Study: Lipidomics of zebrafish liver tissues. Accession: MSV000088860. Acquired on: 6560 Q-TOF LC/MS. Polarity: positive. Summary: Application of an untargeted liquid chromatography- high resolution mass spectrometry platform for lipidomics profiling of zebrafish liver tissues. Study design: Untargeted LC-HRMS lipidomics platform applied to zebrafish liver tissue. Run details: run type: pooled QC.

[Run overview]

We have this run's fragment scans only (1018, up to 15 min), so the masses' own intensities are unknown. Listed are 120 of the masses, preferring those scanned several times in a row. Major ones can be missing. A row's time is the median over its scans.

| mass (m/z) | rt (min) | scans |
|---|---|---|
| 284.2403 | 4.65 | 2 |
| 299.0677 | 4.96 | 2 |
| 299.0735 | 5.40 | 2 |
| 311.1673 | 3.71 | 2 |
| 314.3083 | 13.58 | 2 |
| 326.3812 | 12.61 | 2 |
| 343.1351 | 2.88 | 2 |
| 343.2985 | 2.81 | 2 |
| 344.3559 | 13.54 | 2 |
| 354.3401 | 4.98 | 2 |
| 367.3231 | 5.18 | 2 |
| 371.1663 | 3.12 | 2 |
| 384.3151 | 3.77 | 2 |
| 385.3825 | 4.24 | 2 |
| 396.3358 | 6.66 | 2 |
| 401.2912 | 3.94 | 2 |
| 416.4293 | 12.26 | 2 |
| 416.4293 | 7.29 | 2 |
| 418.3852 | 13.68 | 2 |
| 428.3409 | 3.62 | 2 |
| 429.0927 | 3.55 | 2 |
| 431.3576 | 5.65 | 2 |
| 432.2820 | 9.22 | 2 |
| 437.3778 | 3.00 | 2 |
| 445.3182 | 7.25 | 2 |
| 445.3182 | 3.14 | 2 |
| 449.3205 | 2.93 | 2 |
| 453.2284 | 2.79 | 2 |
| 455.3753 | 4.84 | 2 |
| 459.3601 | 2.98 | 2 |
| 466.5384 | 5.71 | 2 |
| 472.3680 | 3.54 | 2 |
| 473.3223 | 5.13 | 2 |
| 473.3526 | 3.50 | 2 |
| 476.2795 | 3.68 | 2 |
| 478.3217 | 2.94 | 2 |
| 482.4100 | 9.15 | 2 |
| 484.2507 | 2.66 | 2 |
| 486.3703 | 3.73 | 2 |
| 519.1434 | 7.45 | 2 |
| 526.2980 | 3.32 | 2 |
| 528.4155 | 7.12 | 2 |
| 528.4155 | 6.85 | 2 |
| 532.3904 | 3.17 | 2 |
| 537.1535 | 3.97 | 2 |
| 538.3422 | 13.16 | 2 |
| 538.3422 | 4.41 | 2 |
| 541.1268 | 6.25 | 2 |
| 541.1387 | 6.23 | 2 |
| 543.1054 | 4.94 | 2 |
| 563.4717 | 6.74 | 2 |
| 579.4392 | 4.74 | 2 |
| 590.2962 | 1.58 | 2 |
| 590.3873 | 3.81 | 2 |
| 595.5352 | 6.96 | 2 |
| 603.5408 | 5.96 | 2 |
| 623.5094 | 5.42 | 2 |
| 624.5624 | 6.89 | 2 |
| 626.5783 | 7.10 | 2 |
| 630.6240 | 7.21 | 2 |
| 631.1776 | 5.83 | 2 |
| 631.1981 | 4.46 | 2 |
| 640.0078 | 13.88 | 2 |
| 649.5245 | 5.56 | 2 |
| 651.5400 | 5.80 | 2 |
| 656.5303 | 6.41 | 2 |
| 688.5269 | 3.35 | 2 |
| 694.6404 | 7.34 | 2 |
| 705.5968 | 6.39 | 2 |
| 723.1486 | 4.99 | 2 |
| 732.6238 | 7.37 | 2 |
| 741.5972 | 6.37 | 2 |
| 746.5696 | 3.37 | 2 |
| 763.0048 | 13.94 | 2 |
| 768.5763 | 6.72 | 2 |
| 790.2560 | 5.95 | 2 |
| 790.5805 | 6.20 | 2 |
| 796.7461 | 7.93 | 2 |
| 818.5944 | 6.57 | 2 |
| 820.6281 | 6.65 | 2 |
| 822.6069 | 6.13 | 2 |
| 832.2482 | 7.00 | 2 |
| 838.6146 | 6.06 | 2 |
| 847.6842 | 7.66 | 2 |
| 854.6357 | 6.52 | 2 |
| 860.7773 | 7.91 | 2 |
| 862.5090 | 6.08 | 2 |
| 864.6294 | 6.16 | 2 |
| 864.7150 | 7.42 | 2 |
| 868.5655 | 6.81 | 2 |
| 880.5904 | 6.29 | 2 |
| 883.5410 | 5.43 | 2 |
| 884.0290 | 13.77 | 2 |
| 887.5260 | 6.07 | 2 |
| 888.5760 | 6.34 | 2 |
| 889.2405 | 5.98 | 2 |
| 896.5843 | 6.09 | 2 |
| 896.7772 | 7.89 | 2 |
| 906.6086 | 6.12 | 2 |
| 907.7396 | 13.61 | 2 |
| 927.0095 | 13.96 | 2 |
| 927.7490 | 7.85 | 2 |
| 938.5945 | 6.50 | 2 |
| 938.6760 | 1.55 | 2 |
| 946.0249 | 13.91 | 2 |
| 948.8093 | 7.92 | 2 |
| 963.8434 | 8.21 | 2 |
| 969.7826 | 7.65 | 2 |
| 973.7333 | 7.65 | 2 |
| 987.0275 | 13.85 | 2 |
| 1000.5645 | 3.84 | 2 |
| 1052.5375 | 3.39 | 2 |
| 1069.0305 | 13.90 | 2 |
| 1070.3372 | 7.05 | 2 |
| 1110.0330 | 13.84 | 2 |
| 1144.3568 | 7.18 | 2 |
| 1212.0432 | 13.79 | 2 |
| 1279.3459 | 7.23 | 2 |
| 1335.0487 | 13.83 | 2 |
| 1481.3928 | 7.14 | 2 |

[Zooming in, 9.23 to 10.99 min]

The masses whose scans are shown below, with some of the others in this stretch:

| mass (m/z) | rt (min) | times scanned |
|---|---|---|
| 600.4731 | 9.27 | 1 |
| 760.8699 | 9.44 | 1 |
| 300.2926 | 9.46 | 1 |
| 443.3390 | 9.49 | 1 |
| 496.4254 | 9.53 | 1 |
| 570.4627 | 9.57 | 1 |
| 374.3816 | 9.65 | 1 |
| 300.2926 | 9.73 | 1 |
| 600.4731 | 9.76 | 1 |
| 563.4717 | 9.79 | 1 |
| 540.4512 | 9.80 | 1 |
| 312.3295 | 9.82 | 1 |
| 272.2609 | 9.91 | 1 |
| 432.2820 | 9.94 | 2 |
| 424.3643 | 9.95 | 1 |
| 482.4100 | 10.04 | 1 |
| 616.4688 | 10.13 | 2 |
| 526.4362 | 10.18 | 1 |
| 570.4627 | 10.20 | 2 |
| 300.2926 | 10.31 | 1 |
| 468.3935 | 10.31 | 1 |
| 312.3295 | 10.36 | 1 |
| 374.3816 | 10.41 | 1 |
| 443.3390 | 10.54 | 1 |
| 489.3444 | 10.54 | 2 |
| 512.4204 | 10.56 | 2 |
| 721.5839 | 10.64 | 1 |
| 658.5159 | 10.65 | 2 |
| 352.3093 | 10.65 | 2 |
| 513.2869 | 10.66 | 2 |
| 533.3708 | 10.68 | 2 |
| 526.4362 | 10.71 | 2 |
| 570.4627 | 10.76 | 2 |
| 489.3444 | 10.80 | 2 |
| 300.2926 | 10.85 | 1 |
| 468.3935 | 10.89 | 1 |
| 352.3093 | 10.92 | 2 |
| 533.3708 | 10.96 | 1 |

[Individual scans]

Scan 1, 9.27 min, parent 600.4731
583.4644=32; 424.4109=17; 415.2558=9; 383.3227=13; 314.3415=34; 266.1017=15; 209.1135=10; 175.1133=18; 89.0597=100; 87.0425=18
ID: Composition C30H66NO10+; not identified further. Confidence 1.00. Likely class: Organooxygen compounds.
Peaks:
- 415.2558: C18H39O10+
- 314.3415: C20H44NO+
- 89.0597: C4H9O2+

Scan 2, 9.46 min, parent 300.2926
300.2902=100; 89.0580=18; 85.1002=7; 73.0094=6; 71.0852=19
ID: Composition C18H38NO2+; not identified further. Confidence 0.99.
Peaks:
- 300.2902: C18H38NO2+ precursor
- 85.1002: C6H13+
- 71.0852: C5H11+

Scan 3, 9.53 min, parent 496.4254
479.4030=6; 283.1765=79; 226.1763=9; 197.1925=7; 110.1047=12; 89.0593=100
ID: Ion C26H58NO7+, likely [M+NH4]+ of C26H54O7; structure open. Confidence 0.86.
Peaks:
- 283.1765: C12H27O7+

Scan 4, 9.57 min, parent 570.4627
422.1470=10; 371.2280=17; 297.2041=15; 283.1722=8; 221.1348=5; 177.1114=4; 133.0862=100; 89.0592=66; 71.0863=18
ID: Ion C29H64NO9+, likely [M+NH4]+ of C29H60O9; structure open. Confidence 0.93. Likely class: Organooxygen compounds.
Structure candidates for C29H60O9 [M+NH4]+, most likely first:
- CCCCCCCCCCCC(C)OCCOCCOCCOCCOCCOCCOCCOCCO (0.26)
- CCCCCCCCCCCCCOCCOCCOCCOCCOCCOCCOCCOCCO (0.14)
- CCCCCCCCCCC(CC)OCCOCCOCCOCCOCCOCCOCCOCCO (in silico) (0.04)
- CCCCCCC(CCCCCC)OCCOCCOCCOCCOCCOCCOCCOCCO (in silico) (0.03)
- none of these (0.53)
Peaks:
- 371.2280: C16H35O9+
- 297.2041: C17H29O4+
- 177.1114: C8H17O4+
- 133.0862: C6H13O3+
- 89.0592: C4H9O2+
- 71.0863: C5H11+

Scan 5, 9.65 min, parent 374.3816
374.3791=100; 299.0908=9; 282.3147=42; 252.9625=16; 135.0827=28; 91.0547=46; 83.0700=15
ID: Composition C26H48N+; not identified further. Confidence 0.96.
Structure candidates, most likely first:
- benzyl-heptadecyl-dimethylazanium, CCCCCCCCCCCCCCCCC[N+](C)(C)Cc1ccccc1 as [M]+ (0.43)
- benzyl-methyl-di(nonyl)azanium, CCCCCCCCC[N+](C)(CCCCCCCCC)Cc1ccccc1 as [M]+ (0.08)
- benzyl-ethyl-hexadecyl-methylazanium, CCCCCCCCCCCCCCCC[N+](C)(CC)Cc1ccccc1 as [M]+ (0.05)
- benzyl-decyl-methyl-octylazanium, CCCCCCCCCC[N+](C)(CCCCCCCC)Cc1ccccc1 as [M]+ (0.04)
- N-benzylnonadecan-1-amine, CCCCCCCCCCCCCCCCCCCNCc1ccccc1 as [M+H]+ (in silico) (0.03)
- none of these (0.37)
Peaks:
- 374.3791: C26H48N+ precursor
- 282.3147: C19H40N+ (C7H8 lost)
- 91.0547: C7H7+

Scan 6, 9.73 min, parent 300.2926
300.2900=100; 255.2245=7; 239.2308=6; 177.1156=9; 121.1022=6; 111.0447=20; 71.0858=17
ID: Composition C18H38NO2+; not identified further.

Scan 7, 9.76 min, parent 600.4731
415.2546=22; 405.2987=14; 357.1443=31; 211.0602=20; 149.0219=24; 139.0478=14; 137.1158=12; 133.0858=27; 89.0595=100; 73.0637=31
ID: [M+NH4]+ of C30H62O10: Polidocanol, CCCCCCCCCCCCOCCOCCOCCOCCOCCOCCOCCOCCOCCO, or an isomer much like it. Confidence 0.93. Likely class: Organooxygen compounds.
Peaks:
- 415.2546: C18H39O10+
- 211.0602: C10H11O5+
- 133.0858: C6H13O3+
- 89.0595: C4H9O2+
- 73.0637: C4H9O+

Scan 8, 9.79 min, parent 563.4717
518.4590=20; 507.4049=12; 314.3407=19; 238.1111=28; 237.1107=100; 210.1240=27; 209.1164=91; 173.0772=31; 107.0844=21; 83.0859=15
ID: Neutral losses: C4H8 to 507.4049. Small ions: 83.0859 C6H11+.

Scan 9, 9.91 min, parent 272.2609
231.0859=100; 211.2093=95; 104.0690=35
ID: Composition C16H34NO2+; not identified further.

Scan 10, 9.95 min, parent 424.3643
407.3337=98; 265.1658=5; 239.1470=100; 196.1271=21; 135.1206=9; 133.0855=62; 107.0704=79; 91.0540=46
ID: [M+NH4]+ of C22H46O6; probably Laureth-5, CCCCCCCCCCCCOCCOCCOCCOCCOCCO or a near isomer. Confidence 0.71.
Peaks:
- 407.3337: C22H47O6+ (NH3 lost)
- 239.1470: C10H23O6+
- 107.0704: C4H11O3+
- 91.0540: C7H7+

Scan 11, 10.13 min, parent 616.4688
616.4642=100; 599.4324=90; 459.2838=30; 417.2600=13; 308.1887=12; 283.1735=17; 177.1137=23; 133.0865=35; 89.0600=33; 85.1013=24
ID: Composition C30H66NO11+; not identified further. Confidence 0.98. Likely class: Organooxygen compounds.
Peaks:
- 616.4642: C30H66NO11+ precursor
- 599.4324: C30H63O11+ (NH3 lost)
- 283.1735: C12H27O7+
- 177.1137: C11H15NO+•
- 133.0865: C6H13O3+
- 89.0600: C4H9O2+
- 85.1013: C6H13+

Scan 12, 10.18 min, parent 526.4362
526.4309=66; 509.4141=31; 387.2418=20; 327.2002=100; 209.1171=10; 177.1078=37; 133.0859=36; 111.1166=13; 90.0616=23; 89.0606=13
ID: Ion C27H60NO8+, likely [M+NH4]+ of C27H56O8; structure open. Confidence 0.91.
Structure candidates for C27H56O8 [M+NH4]+, most likely first:
- CCCCCCCCCCCC(C)OCCOCCOCCOCCOCCOCCOCCO (in silico) (0.10)
- CCCCCCCCCCCCCOCCOCCOCCOCCOCCOCCOCCO (0.10)
- CCCCC(CCCC)(CCCC)OCCOCCOCCOCCOCCOCCOCCO (0.04)
- none of these (0.76)
Peaks:
- 526.4309: C27H60NO8+ precursor
- 327.2002: C14H31O8+
- 209.1171: C12H17O3+
- 111.1166: C8H15+

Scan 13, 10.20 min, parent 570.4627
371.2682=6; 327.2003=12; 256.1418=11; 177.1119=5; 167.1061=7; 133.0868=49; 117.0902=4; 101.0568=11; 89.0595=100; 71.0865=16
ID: Ion C29H64NO9+, likely [M+NH4]+ of C29H60O9; structure open. Confidence 0.92. Likely class: Organooxygen compounds.
Structure candidates for C29H60O9 [M+NH4]+, most likely first:
- CCCCCCCCCCCC(C)OCCOCCOCCOCCOCCOCCOCCOCCO (0.26)
- CCCCCCCCCCCCCOCCOCCOCCOCCOCCOCCOCCOCCO (0.14)
- CCCCCCCCCCC(CC)OCCOCCOCCOCCOCCOCCOCCOCCO (in silico) (0.04)
- CCCCCCC(CCCCCC)OCCOCCOCCOCCOCCOCCOCCOCCO (in silico) (0.03)
- none of these (0.53)
Peaks:
- 327.2003: C14H31O8+
- 177.1119: C8H17O4+
- 167.1061: C10H15O2+
- 133.0868: C6H13O3+
- 117.0902: C6H13O2+
- 89.0595: C4H9O2+
- 71.0865: C5H11+

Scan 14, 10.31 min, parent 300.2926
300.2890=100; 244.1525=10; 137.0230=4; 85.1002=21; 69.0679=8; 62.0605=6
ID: A weak lead: NAE 16:0, C18H37NO2, [M+H]+. Confidence 0.57.
Peaks:
- 300.2890: C18H38NO2+ precursor
- 85.1002: C6H13+
- 62.0605: C2H8NO+

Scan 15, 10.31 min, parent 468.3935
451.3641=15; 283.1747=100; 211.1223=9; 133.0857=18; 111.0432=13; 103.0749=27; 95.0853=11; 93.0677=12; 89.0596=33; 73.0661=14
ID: Ion C24H54NO7+, likely [M+NH4]+ of C24H50O7; structure open. Confidence 0.92. Likely class: Organooxygen compounds.
Structure candidates for C24H50O7 [M+NH4]+, most likely first:
- Hexaethylene glycol monododecyl ether, CCCCCCCCCCCCOCCOCCOCCOCCOCCOCCO (0.26)
- CCCCCCCCCCC(C)OCCOCCOCCOCCOCCOCCO (in silico) (0.04)
- CCCCCCCC(CCCC)OCCOCCOCCOCCOCCOCCO (0.03)
- none of these (0.67)
Peaks:
- 451.3641: C24H51O7+ (NH3 lost)
- 283.1747: C12H27O7+
- 111.0432: C6H7O2+
- 103.0749: C5H11O2+
- 95.0853: C7H11+

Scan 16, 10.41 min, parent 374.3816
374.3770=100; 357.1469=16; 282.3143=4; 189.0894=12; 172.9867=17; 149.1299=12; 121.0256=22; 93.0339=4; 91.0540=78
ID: Best ion formula, uncertain: C26H48N+.

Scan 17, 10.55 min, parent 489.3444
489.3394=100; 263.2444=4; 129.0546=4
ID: Composition C24H50NaO8+; not identified further. This ion alone may not settle the call.

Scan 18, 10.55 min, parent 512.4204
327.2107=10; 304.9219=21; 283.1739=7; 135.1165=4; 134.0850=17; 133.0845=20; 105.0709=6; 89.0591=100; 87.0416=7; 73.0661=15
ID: Ion C26H58NO8+, likely [M+NH4]+ of C26H54O8; structure open. Confidence 0.88. Likely class: Organooxygen compounds. This scan alone may not settle the call.
Structure candidates for C26H54O8 [M+NH4]+, most likely first:
- Dodecylheptaglycol, CCCCCCCCCCCCOCCOCCOCCOCCOCCOCCOCCO (0.27)
- CCCCCCCCCCC(C)OCCOCCOCCOCCOCCOCCOCCO (in silico) (0.04)
- none of these (0.69)
Peaks:
- 283.1739: C12H27O7+
- 135.1165: C10H15+
- 89.0591: C4H9O2+

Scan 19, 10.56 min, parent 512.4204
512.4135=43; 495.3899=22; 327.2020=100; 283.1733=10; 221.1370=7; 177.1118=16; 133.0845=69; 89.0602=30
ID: Ion C26H58NO8+, likely [M+NH4]+ of C26H54O8; structure open. Confidence 0.97. Likely class: Organooxygen compounds.
Structure candidates for C26H54O8 [M+NH4]+, most likely first:
- Dodecylheptaglycol, CCCCCCCCCCCCOCCOCCOCCOCCOCCOCCOCCO (0.18)
- CCCCCCCCCCC(C)OCCOCCOCCOCCOCCOCCOCCO (in silico) (0.07)
- CCCCCCCC(CCCC)OCCOCCOCCOCCOCCOCCOCCO (0.06)
- none of these (0.69)
Peaks:
- 512.4135: C26H58NO8+ precursor
- 495.3899: C26H55O8+ (NH3 lost)
- 327.2020: C14H31O8+
- 283.1733: C12H27O7+
- 221.1370: C10H21O5+
- 177.1118: C8H17O4+
- 89.0602: C4H9O2+

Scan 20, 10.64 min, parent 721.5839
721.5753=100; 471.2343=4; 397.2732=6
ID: Best ion formula, uncertain: C42H82NaO5S+. This ion alone may not settle the call. Confidence 0.62.
Peaks:
- 721.5753: C42H82NaO5S+ precursor
- 397.2732: C21H42NaO3S+

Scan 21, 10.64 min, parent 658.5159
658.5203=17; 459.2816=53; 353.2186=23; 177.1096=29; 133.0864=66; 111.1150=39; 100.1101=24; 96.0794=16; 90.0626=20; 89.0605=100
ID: Composition C33H72NO11+; not identified further. Confidence 0.97. Likely class: Organooxygen compounds.
Peaks:
- 459.2816: C20H43O11+
- 133.0864: C6H13O3+
- 89.0605: C4H9O2+

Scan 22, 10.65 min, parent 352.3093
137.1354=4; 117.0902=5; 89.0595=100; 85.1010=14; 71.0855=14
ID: [M+NH4]+ of C18H38O5; a weak lead is 2-[2-[2-(2-decoxyethoxy)ethoxy]ethoxy]ethanol, CCCCCCCCCCOCCOCCOCCOCCO or something close to it. This scan alone may not settle the call. Confidence 0.56.
Peaks:
- 117.0902: C6H13O2+
- 85.1010: C6H13+
- 71.0855: C5H11+

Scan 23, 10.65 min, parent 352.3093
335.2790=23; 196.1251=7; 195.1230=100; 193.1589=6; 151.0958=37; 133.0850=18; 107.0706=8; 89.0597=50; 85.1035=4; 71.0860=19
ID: [M+NH4]+ of C18H38O5; a weak lead is 2-[2-[2-(2-decoxyethoxy)ethoxy]ethoxy]ethanol, CCCCCCCCCCOCCOCCOCCOCCO or something close to it. This scan alone may not settle the call. Confidence 0.54.
Peaks:
- 335.2790: C18H39O5+ (NH3 lost)
- 195.1230: C8H19O5+
- 193.1589: C13H21O+
- 151.0958: C6H15O4+
- 107.0706: C4H11O3+
- 71.0860: C5H11+

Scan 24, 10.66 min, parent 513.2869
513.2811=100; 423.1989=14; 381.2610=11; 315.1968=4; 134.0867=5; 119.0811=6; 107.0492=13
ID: Ion C28H42NaO7+, likely [M+Na]+ of C28H42O7; structure open. This ion alone may not settle the call. Confidence 0.82.
Peaks:
- 513.2811: C28H42NaO7+ precursor
- 315.1968: C20H27O3+
- 107.0492: C7H7O+

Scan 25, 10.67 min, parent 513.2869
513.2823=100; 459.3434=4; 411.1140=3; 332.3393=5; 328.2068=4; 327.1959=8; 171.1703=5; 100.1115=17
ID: Best ion formula, uncertain: C28H42NaO7+. This ion alone may not settle the call.

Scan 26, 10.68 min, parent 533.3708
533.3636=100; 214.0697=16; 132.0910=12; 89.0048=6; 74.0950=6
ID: Composition C26H54NaO9+; not identified further. This ion alone may not settle the call.

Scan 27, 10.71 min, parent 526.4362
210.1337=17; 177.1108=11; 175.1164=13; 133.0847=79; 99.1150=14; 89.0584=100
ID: Composition C27H60NO8+; not identified further. This scan alone may not settle the call.

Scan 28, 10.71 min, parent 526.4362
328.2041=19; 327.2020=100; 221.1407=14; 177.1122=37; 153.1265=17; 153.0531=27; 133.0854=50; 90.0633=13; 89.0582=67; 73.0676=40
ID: Ion C27H60NO8+, likely [M+NH4]+ of C27H56O8; structure open. Confidence 0.93. Likely class: Organooxygen compounds.
Structure candidates for C27H56O8 [M+NH4]+, most likely first:
- CCCCCCCCCCCC(C)OCCOCCOCCOCCOCCOCCOCCO (in silico) (0.07)
- CCCCCCCCCCCCCOCCOCCOCCOCCOCCOCCOCCO (0.07)
- none of these (0.86)
Peaks:
- 327.2020: C14H31O8+
- 153.1265: C10H17O+

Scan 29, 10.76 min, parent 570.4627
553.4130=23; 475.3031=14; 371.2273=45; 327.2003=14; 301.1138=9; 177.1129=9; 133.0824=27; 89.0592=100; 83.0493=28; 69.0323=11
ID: Ion C29H64NO9+, likely [M+NH4]+ of C29H60O9; structure open. Confidence 0.81.
Structure candidates for C29H60O9 [M+NH4]+, most likely first:
- CCCCCCCCCCCC(C)OCCOCCOCCOCCOCCOCCOCCOCCO (0.42)
- CCCCCCCCCCCCCOCCOCCOCCOCCOCCOCCOCCOCCO (0.04)
- CCCCCCCCCCC(CC)OCCOCCOCCOCCOCCOCCOCCOCCO (in silico) (0.03)
- none of these (0.51)
Peaks:
- 371.2273: C16H35O9+
- 327.2003: C14H31O8+
- 177.1129: C8H17O4+
- 89.0592: C4H9O2+
- 83.0493: C5H7O+

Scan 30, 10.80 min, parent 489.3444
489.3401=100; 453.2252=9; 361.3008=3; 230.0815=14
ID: Best ion formula, uncertain: C24H50NaO8+. This ion alone may not settle the call.

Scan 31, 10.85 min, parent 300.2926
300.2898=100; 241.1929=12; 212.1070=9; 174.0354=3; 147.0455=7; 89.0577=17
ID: Best ion formula, uncertain: C18H38NO2+.

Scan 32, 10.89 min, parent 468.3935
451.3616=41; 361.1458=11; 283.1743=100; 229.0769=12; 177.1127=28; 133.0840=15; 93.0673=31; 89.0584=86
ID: Best ion formula, uncertain: C24H54NO7+. This scan alone may not settle the call. Confidence 0.73.
Structure candidates for C24H50O7 [M+NH4]+, most likely first:
- Hexaethylene glycol monododecyl ether, CCCCCCCCCCCCOCCOCCOCCOCCOCCOCCO (0.06)
- CC(C)CC(C)CC(CC(C)C)OCCOCCOCCOCCOCCOCCO (0.03)
- CCCCCCCCCCC(C)OCCOCCOCCOCCOCCOCCO (in silico) (0.03)
- none of these (0.88)
Peaks:
- 451.3616: C24H51O7+ (NH3 lost)
- 283.1743: C12H27O7+

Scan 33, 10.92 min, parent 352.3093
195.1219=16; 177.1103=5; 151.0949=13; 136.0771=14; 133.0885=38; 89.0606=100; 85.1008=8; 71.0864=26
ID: [M+NH4]+ of C18H38O5; a weak lead is 2-[2-[2-(2-decoxyethoxy)ethoxy]ethoxy]ethanol, CCCCCCCCCCOCCOCCOCCOCCO or something close to it. Confidence 0.53. Likely class: Organooxygen compounds.
Structure candidates for C18H38O5 [M+NH4]+, most likely first:
- 2-[2-[2-(2-decoxyethoxy)ethoxy]ethoxy]ethanol, CCCCCCCCCCOCCOCCOCCOCCO (0.34)
- 2-[2-[2-[2-(8-methylnonoxy)ethoxy]ethoxy]ethoxy]ethanol, CC(C)CCCCCCCOCCOCCOCCOCCO (0.08)
- none of these (0.58)
Peaks:
- 195.1219: C8H19O5+
- 85.1008: C6H13+
- 71.0864: C5H11+

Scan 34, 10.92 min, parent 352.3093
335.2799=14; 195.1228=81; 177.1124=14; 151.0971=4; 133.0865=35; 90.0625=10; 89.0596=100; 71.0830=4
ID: [M+NH4]+ of C18H38O5; a weak lead is 2-[2-[2-(2-decoxyethoxy)ethoxy]ethoxy]ethanol, CCCCCCCCCCOCCOCCOCCOCCO or something close to it. This scan alone may not settle the call. Confidence 0.54.
Peaks:
- 335.2799: C18H39O5+ (NH3 lost)
- 195.1228: C8H19O5+
- 151.0971: C6H15O4+

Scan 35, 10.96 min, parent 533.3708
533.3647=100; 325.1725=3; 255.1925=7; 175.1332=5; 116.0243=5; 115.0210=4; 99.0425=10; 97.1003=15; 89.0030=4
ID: Best ion formula, uncertain: C26H54NaO9+. This ion alone may not settle the call. Confidence 0.61.
Peaks:
- 533.3647: C26H54NaO9+ precursor
- 255.1925: C13H28NaO3+
- 175.1332: C9H19O3+
- 99.0425: C3H8NaO2+
- 97.1003: C7H13+

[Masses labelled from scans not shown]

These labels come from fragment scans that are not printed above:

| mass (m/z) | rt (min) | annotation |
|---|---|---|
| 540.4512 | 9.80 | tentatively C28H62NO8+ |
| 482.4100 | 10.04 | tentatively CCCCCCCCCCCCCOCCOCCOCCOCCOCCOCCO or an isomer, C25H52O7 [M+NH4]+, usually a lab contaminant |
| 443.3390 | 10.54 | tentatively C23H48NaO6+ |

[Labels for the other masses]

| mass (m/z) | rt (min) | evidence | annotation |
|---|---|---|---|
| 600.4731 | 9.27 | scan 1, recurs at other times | C30H66NO10+ (perhaps background, or a peak's tail) |
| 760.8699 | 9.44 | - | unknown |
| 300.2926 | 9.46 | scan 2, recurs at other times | C18H38NO2+ (perhaps background, or a peak's tail) |
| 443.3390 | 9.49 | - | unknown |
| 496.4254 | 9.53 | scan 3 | probably C26H54O7 [M+NH4]+ |
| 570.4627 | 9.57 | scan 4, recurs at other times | probably C29H60O9 [M+NH4]+ (perhaps background, or a peak's tail) |
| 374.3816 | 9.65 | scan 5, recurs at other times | C26H48N+ (perhaps background, or a peak's tail) |
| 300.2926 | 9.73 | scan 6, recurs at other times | probably C18H38NO2+ (perhaps background, or a peak's tail) |
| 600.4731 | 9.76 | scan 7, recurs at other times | Polidocanol or an isomer, C30H62O10 [M+NH4]+, usually a lab contaminant (perhaps background, or a peak's tail) |
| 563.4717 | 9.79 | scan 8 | unknown |
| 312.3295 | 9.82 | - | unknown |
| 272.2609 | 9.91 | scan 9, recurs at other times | probably C16H34NO2+ (perhaps background, or a peak's tail) |
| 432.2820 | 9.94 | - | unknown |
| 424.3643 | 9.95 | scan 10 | likely Laureth-5 or an isomer, C22H46O6 [M+NH4]+, usually a lab contaminant |
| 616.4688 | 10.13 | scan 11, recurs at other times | C30H66NO11+ (perhaps background, or a peak's tail) |
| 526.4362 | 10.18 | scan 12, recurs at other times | probably C27H56O8 [M+NH4]+ (perhaps background, or a peak's tail) |
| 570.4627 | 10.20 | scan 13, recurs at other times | probably C29H60O9 [M+NH4]+ (perhaps background, or a peak's tail) |
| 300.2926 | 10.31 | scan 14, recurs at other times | tentatively NAE 16:0, C18H37NO2 [M+H]+ (perhaps background, or a peak's tail) |
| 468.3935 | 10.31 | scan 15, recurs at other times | probably C24H50O7 [M+NH4]+ (perhaps background, or a peak's tail) |
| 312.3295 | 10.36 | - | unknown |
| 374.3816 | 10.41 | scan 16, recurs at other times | tentatively C26H48N+ (perhaps background, or a peak's tail) |
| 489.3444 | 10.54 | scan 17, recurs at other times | probably C24H50NaO8+ (perhaps background, or a peak's tail) |
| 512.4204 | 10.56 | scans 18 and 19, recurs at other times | probably C26H54O8 [M+NH4]+ (perhaps background, or a peak's tail) |
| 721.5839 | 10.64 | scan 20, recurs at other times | tentatively C42H82NaO5S+ (perhaps background, or a peak's tail) |
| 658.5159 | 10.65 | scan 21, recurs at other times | C33H72NO11+ (perhaps background, or a peak's tail) |
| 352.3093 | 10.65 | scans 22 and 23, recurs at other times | tentatively 2-[2-[2-(2-decoxyethoxy)ethoxy]ethoxy]ethanol or an isomer, C18H38O5 [M+NH4]+, usually a lab contaminant (perhaps background, or a peak's tail) |
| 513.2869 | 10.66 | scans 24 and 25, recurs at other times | probably C28H42O7 [M+Na]+ (perhaps background, or a peak's tail) |
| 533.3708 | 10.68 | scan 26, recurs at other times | probably C26H54NaO9+ (perhaps background, or a peak's tail) |
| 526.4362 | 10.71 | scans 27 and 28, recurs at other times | probably C27H56O8 [M+NH4]+ (perhaps background, or a peak's tail) |
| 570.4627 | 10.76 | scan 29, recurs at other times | probably C29H60O9 [M+NH4]+ (perhaps background, or a peak's tail) |
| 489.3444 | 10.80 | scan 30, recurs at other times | tentatively C24H50NaO8+ (perhaps background, or a peak's tail) |
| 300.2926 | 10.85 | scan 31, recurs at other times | tentatively C18H38NO2+ (perhaps background, or a peak's tail) |
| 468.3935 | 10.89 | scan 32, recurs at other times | tentatively C24H54NO7+ (perhaps background, or a peak's tail) |
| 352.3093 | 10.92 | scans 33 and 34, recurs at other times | tentatively 2-[2-[2-(2-decoxyethoxy)ethoxy]ethoxy]ethanol or an isomer, C18H38O5 [M+NH4]+, usually a lab contaminant (perhaps background, or a peak's tail) |
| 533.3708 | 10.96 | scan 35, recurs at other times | tentatively C26H54NaO9+ (perhaps background, or a peak's tail) |